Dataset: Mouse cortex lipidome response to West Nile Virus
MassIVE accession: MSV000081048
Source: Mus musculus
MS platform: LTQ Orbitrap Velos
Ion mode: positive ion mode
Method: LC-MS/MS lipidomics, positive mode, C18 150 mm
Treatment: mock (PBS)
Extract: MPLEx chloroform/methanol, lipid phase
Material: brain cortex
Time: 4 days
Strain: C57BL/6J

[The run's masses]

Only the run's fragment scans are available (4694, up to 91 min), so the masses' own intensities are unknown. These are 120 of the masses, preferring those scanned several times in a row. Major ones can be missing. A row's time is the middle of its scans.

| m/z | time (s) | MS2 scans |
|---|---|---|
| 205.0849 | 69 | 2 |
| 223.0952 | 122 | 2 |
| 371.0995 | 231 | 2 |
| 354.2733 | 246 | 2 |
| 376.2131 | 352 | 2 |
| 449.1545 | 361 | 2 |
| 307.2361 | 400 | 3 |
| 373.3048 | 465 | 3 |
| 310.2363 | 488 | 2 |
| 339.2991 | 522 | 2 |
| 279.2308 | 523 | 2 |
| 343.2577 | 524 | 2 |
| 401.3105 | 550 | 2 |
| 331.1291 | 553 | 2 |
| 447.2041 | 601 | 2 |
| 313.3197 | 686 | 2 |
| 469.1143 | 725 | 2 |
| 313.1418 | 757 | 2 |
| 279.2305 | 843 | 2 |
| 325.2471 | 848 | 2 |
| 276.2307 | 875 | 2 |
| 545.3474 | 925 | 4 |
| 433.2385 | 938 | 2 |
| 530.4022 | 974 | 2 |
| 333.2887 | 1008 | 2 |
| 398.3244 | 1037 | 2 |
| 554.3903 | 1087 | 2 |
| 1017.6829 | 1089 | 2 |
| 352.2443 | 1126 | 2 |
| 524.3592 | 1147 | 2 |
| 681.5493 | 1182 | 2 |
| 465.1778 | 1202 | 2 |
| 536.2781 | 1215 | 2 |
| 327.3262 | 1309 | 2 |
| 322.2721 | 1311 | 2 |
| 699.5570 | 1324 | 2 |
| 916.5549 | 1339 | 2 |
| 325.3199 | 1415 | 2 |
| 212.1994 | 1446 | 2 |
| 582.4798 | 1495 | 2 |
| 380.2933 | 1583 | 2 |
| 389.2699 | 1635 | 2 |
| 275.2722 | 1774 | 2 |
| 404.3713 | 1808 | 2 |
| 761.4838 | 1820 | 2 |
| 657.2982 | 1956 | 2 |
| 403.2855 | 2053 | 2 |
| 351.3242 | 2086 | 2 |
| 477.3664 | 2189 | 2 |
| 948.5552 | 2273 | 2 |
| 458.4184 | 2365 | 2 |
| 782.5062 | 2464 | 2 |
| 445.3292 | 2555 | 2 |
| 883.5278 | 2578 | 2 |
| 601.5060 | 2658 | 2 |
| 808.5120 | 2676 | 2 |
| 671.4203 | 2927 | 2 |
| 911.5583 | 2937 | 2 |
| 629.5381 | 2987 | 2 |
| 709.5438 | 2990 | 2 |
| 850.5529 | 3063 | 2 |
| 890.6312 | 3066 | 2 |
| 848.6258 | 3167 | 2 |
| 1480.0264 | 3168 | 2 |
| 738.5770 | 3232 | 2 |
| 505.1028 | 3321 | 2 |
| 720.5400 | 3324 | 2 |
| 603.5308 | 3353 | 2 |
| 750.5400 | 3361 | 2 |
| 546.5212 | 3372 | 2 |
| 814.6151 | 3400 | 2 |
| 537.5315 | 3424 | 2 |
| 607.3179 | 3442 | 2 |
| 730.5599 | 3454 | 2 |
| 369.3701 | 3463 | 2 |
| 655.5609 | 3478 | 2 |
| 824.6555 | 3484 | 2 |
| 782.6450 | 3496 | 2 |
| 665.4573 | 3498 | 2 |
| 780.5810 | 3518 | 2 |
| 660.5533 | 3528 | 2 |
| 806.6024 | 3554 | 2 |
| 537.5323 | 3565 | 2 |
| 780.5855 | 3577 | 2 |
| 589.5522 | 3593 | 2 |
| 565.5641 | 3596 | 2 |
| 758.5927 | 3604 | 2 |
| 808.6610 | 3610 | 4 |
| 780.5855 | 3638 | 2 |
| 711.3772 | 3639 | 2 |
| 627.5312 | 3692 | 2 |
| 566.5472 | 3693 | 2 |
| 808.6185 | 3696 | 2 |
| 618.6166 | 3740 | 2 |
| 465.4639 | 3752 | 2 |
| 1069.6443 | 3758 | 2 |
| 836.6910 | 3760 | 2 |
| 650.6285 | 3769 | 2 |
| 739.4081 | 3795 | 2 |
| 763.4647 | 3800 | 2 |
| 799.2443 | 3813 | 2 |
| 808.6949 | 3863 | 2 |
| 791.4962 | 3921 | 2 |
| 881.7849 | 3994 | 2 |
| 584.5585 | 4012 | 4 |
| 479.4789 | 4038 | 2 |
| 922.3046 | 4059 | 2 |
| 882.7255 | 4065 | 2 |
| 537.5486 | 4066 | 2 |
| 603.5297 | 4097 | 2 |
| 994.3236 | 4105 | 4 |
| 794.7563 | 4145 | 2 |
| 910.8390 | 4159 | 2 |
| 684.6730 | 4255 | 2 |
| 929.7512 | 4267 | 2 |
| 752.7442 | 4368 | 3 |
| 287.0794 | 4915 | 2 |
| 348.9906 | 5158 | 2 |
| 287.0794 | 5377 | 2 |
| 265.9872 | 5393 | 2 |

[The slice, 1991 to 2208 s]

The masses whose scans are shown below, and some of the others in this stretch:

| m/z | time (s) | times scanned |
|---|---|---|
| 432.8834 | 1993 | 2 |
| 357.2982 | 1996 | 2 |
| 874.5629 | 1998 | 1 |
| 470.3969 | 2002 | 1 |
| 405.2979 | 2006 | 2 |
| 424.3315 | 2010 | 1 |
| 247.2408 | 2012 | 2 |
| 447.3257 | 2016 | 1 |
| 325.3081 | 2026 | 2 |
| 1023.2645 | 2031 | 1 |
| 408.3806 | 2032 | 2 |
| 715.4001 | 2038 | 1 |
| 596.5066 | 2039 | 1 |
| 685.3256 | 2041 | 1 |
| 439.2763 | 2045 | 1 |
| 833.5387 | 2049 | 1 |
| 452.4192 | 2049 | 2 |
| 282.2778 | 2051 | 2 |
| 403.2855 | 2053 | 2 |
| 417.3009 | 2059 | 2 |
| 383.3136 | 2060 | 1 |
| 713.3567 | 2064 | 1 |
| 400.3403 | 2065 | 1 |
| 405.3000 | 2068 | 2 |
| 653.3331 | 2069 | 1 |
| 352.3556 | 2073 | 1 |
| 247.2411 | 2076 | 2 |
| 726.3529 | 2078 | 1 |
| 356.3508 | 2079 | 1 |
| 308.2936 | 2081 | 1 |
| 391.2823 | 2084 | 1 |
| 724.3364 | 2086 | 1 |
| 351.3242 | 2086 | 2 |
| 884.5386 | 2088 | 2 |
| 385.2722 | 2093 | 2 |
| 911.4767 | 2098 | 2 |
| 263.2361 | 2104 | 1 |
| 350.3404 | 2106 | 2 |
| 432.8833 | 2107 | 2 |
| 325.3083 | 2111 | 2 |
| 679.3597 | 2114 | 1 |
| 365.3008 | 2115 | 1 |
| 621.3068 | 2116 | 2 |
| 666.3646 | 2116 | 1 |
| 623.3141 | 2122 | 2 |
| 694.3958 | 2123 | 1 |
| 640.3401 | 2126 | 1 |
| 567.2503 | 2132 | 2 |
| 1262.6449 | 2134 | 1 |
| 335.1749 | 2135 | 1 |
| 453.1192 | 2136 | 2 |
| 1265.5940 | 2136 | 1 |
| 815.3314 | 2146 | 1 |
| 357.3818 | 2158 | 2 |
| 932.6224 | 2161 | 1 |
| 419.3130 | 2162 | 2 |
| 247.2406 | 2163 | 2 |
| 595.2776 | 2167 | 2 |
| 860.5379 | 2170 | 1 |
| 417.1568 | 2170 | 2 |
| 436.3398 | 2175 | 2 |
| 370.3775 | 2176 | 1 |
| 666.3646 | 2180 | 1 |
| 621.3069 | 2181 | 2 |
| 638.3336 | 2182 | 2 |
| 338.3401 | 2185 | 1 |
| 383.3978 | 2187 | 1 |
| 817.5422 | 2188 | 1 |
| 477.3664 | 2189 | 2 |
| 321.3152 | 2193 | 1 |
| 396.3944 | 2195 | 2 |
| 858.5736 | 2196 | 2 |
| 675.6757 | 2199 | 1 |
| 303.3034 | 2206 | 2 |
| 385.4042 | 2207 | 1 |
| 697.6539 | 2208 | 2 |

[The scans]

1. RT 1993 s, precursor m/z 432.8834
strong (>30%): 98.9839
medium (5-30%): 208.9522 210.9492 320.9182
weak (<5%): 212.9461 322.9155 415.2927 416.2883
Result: Likely inorganic or metal-containing ion. Confidence 0.80.

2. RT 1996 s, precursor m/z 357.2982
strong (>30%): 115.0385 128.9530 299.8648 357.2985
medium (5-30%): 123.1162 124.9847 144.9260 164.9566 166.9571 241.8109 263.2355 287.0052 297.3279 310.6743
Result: Ion C21H41O4+, likely [M+H]+ of C21H40O4; structure open.

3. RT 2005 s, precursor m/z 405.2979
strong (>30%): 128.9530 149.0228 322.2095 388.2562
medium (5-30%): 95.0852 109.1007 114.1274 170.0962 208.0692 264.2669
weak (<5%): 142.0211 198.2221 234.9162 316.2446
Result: Ion formula probably C25H41O4+.

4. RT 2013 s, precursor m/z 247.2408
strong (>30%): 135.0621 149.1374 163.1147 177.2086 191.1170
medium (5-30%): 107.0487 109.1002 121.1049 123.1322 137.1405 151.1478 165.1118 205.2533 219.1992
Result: Ion formula C18H31+; adduct and structure open. A better scan would help confirm this. Much of the strong signal is not assigned to this ion.

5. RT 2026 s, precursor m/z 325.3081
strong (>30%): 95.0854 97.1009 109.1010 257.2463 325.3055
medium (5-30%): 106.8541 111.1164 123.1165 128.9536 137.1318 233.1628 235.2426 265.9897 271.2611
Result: Ion formula probably C21H41O2+. Confidence 0.79.
Peaks:
  95.0854 C7H11+
  97.1009 C7H13+
  109.1010 C8H13+
  111.1164 C8H15+
  123.1165 C9H15+
  137.1318 C10H17+ (loss of C11H24O2)
  257.2463 C16H33O2+ (loss of C5H8)
  271.2611 C17H35O2+ (loss of C4H6)
  325.3055 C21H41O2+ precursor

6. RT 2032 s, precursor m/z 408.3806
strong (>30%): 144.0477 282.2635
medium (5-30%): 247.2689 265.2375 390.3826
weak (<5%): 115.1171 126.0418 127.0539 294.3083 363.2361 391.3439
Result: Ion formula C26H50NO2+; adduct and structure open. A better scan would help confirm this. Much of the strong signal is not assigned to this ion.

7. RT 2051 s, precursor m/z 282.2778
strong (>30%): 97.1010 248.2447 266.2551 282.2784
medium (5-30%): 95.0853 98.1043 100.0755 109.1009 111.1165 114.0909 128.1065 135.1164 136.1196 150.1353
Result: Ion formula C18H36NO+; adduct and structure open.

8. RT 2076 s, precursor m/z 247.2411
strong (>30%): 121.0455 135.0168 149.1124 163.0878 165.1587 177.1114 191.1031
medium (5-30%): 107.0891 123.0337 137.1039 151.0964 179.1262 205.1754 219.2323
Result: Ion formula C18H31+; adduct and structure open. A better scan would help confirm this. Much of the strong signal is not assigned to this ion.

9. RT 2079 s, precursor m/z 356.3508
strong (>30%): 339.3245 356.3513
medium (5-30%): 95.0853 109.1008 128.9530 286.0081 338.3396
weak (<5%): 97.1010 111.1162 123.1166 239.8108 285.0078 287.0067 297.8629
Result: C22H45NO2, [M+H]+: Arachidoyl Ethanolamide or an isomer (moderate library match). C(CCCCCCCCCCCCCCC)CCCC(=O)NCCO In shorthand, NAE 20:0. Branching and double-bond position are not determined by this spectrum.
Peaks:
  95.0853 C7H11+
  97.1010 C7H13+
  109.1008 C8H13+
  338.3396 C22H44NO+ (loss of H2O)
  339.3245 C22H43O2+ (loss of NH3)
  356.3513 C22H46NO2+ precursor

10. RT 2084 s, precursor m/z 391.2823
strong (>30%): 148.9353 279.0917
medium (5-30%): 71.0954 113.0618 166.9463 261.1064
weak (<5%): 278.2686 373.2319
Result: Ion formula probably C24H39O4+. Much of the strong signal is not assigned to this ion.

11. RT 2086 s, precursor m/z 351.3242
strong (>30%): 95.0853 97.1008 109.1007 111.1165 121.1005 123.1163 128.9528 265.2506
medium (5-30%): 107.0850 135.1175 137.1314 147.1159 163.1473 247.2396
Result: A weak lead: FA 21:2 ethyl ester, C23H42O2, [M+H]+. Confidence 0.58.
Peaks:
  95.0853 C7H11+
  97.1008 C7H13+
  107.0850 C8H11+
  109.1007 C8H13+
  111.1165 C8H15+
  121.1005 C9H13+
  123.1163 C9H15+
  137.1314 C10H17+
  147.1159 C11H15+
  163.1473 C12H19+ (loss of C11H24O2)

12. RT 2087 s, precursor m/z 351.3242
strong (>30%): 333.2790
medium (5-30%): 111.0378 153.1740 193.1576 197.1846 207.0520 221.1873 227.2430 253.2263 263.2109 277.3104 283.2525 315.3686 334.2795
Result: Ion formula probably C23H43O2+. A better scan would help confirm this. Much of the strong signal is not assigned to this ion.

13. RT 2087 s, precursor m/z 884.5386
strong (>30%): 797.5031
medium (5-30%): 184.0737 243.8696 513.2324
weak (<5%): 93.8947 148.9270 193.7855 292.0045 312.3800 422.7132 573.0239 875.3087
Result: Ion formula probably C50H79NO10P+. A better scan would help confirm this.

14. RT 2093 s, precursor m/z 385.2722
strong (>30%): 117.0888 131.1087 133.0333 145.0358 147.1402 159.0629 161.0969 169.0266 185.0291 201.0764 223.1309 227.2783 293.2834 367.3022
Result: Ion formula C25H37O3+; adduct and structure open. A better scan would help confirm this. Much of the strong signal is not assigned to this ion.

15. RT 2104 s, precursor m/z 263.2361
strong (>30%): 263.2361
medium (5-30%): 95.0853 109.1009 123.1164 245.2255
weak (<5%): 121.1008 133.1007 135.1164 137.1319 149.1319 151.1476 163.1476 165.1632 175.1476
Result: Probably FA 18:2, C18H32O2, as [M+H-H2O]+. Confidence 0.72.
Peaks:
  95.0853 C7H11+ (loss of C11H20O)
  109.1009 C8H13+ (loss of C10H18O)
  121.1008 C9H13+ (loss of C9H18O)
  123.1164 C9H15+ (loss of C9H16O)
  133.1007 C10H13+ (loss of C8H18O)
  135.1164 C10H15+ (loss of C8H16O)
  137.1319 C10H17+ (loss of C8H14O)
  149.1319 C11H17+ (loss of C7H14O)
  151.1476 C11H19+ (loss of C7H12O)
  163.1476 C12H19+ (loss of C6H12O)
  165.1632 C12H21+ (loss of C6H10O)
  175.1476 C13H19+ (loss of C5H12O)
  245.2255 C18H29+ (loss of H2O)
  263.2361 C18H31O+ precursor

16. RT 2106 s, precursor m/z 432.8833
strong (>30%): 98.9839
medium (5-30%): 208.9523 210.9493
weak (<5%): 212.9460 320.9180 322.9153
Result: Likely inorganic or metal-containing ion. Confidence 0.80.

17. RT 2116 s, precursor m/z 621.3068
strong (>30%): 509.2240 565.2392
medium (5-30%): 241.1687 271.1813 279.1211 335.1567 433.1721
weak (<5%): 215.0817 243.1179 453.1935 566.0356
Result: Ion formula C33H51O7P2+; adduct and structure open. A better scan would help confirm this.

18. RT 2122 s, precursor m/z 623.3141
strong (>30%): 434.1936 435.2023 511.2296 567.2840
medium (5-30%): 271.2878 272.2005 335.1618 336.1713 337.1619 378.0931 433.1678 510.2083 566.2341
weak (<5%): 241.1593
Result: Ion formula probably C33H51O7P2+. What was isolated is the M+2 isotope of that ion.

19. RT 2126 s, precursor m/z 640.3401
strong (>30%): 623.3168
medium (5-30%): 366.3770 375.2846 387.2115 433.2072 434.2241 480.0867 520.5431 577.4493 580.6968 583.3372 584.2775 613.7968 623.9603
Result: Losses from the precursor: NH3 to 623.3168, C4H8 to 584.2775. Ranked ion formulas (unconfirmed): C31H50N3O11+ 0.24. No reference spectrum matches.

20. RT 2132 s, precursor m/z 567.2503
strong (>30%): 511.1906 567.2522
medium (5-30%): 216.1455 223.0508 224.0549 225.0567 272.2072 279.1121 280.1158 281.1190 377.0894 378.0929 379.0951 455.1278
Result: Losses from the precursor: C4H8 to 511.1906. No confident formula. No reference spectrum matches.

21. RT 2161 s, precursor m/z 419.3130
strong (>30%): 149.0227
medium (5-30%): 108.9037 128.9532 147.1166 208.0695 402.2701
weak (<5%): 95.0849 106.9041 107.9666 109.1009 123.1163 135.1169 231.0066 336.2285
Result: Ion C26H43O4+, likely [M+H]+ of C26H42O4; structure open. Confidence 0.80. Likely class: Benzene and substituted derivatives.
Peaks:
  147.1166 C11H15+
  149.0227 C8H5O3+

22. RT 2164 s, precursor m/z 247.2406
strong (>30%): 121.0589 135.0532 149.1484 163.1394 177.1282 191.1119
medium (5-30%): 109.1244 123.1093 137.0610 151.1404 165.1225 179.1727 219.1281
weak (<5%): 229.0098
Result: Ion formula C18H31+; adduct and structure open. A better scan would help confirm this. Much of the strong signal is not assigned to this ion.

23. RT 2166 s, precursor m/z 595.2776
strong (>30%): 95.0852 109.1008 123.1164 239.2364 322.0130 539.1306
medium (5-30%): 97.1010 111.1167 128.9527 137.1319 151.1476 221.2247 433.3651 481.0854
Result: By mass alone: 151.1476 C11H19+, 137.1319 C10H17+, 123.1164 C9H15+, 111.1167 C8H15+, 109.1008 C8H13+, 97.1010 C7H13+, 95.0852 C7H11+. Ranked ion formulas (unconfirmed): C36H39N2O6+ 0.21. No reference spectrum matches.

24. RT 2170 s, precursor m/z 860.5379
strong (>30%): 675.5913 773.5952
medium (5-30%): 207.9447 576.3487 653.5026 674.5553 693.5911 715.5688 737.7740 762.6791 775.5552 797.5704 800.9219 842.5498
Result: Ion formula probably C48H79NO10P+. This ion alone may not settle the call.

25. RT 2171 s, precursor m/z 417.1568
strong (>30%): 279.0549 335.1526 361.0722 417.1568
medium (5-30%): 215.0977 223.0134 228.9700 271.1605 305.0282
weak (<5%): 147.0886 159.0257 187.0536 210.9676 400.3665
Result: Ion formula probably C19H31O6P2+. A better scan would help confirm this.

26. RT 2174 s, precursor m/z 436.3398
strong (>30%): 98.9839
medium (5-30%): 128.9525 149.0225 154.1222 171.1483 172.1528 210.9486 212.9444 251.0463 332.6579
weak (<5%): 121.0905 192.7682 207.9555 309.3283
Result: Ion formula probably C26H46NO4+. A better scan would help confirm this. Much of the strong signal is not assigned to this ion.

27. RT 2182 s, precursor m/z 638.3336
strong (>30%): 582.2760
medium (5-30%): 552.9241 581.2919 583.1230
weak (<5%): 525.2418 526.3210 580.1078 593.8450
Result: Ion formula C33H54NO7P2+; adduct and structure open. This ion alone may not settle the call.

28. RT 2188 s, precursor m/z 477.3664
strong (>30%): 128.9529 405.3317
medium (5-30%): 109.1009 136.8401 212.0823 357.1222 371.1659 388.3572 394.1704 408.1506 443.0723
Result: Ion formula probably C28H49N2O4+. A better scan would help confirm this.

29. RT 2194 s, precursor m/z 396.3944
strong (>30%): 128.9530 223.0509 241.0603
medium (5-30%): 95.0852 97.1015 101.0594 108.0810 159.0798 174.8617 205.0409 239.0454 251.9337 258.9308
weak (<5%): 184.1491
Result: By mass alone: 108.0810 C7H10N+, 101.0594 C5H9O2+, 97.1015 C7H13+, 95.0852 C7H11+. No confident formula. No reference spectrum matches.

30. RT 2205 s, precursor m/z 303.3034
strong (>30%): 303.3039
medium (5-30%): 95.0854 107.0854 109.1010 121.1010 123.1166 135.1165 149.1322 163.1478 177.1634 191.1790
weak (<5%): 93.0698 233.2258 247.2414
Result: Ion formula C22H39+; adduct and structure open. Confidence 1.00.
Peaks:
  93.0698 C7H9+
  95.0854 C7H11+
  107.0854 C8H11+ (loss of C14H28)
  109.1010 C8H13+ (loss of C14H26)
  121.1010 C9H13+ (loss of C13H26)
  123.1166 C9H15+ (loss of C13H24)
  135.1165 C10H15+ (loss of C12H24)
  149.1322 C11H17+ (loss of C11H22)
  163.1478 C12H19+ (loss of C10H20)
  177.1634 C13H21+ (loss of C9H18)
  191.1790 C14H23+ (loss of C8H16)
  233.2258 C17H29+ (loss of C5H10)
  247.2414 C18H31+ (loss of C4H8)
  303.3039 C22H39+ precursor
Chance of each structure for C22H38 [M+H]+:
  CCC=CCC=CCC=CCC=CCCCCCCCCC (in silico) (11%)
  not listed (89%)

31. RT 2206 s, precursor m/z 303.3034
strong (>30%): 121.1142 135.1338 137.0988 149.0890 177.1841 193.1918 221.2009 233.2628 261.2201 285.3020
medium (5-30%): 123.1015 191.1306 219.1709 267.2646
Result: Ion formula C22H39+; adduct and structure open. A better scan would help confirm this. Much of the strong signal is not assigned to this ion.

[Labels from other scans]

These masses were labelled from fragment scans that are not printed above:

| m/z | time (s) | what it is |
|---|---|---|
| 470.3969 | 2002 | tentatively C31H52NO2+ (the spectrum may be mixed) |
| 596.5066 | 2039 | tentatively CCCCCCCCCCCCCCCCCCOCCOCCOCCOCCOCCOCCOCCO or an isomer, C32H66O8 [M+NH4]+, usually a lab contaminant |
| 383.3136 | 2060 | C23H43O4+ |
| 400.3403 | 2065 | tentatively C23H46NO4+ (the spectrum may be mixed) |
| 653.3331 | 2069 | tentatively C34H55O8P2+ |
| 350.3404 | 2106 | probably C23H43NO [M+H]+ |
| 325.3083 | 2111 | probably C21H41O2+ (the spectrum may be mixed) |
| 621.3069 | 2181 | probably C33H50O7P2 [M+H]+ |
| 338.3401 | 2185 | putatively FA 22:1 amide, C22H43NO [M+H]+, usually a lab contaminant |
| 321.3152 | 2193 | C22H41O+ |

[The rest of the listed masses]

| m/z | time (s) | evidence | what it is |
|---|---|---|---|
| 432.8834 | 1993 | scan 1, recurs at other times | probably an inorganic or metal-containing ion (perhaps background, or a peak's tail) |
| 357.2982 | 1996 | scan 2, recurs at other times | probably C21H40O4 [M+H]+ (perhaps background, or a peak's tail) |
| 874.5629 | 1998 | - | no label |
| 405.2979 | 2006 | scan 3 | tentatively C25H41O4+ |
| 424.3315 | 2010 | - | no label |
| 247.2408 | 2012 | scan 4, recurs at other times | probably C18H31+ (the spectrum may be mixed) (perhaps background, or a peak's tail) |
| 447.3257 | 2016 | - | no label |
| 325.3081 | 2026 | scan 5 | tentatively C21H41O2+ |
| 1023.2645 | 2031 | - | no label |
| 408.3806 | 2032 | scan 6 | probably C26H50NO2+ (the spectrum may be mixed) |
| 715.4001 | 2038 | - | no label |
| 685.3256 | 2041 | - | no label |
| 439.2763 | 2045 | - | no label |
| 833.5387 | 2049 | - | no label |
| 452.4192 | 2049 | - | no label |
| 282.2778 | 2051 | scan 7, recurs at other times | probably C18H36NO+ (perhaps background, or a peak's tail) |
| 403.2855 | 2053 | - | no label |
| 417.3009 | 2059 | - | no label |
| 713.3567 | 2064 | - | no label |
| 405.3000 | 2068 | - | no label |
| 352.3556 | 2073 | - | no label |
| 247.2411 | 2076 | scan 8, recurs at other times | probably C18H31+ (the spectrum may be mixed) (perhaps background, or a peak's tail) |
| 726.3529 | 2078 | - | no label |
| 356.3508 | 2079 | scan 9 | tentatively Arachidoyl Ethanolamide or an isomer, C22H45NO2 [M+H]+ |
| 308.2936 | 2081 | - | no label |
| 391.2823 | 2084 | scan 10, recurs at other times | tentatively C24H39O4+ (the spectrum may be mixed) (perhaps background, or a peak's tail) |
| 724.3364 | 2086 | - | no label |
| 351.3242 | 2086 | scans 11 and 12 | tentatively FA 21:2 ethyl ester, C23H42O2 [M+H]+ |
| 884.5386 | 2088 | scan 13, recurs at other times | tentatively C50H79NO10P+ (perhaps background, or a peak's tail) |
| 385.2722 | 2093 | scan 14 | probably C25H37O3+ (the spectrum may be mixed) |
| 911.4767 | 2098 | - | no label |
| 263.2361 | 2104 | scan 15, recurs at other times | likely FA 18:2, C18H32O2 [M+H-H2O]+ (perhaps background, or a peak's tail) |
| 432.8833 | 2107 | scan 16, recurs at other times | probably an inorganic or metal-containing ion (perhaps background, or a peak's tail) |
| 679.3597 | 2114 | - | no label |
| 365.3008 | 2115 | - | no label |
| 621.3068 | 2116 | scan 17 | probably C33H51O7P2+ |
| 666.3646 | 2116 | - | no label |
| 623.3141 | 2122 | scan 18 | perhaps an isotope peak of C33H51O7P2+ |
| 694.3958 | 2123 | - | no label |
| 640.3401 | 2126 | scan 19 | no label |
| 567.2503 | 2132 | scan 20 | no label |
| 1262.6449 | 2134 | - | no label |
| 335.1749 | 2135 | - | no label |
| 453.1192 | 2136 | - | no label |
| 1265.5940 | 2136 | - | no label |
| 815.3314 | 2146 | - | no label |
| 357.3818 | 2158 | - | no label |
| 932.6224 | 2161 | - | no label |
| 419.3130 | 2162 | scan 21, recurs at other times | probably C26H42O4 [M+H]+ (perhaps background, or a peak's tail) |
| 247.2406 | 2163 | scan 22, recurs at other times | probably C18H31+ (the spectrum may be mixed) (perhaps background, or a peak's tail) |
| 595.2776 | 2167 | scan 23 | no label |
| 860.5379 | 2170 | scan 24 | tentatively C48H79NO10P+ |
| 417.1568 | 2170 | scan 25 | tentatively C19H31O6P2+ |
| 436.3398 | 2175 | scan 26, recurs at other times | tentatively C26H46NO4+ (the spectrum may be mixed) (perhaps background, or a peak's tail) |
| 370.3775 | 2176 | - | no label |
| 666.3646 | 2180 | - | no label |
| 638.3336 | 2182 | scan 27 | probably C33H54NO7P2+ |
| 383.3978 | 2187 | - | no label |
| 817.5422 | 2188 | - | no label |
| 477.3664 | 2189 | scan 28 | tentatively C28H49N2O4+ |
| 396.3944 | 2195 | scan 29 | no label |
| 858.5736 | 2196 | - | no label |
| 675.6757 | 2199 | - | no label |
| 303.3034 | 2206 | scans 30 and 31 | C22H39+ |
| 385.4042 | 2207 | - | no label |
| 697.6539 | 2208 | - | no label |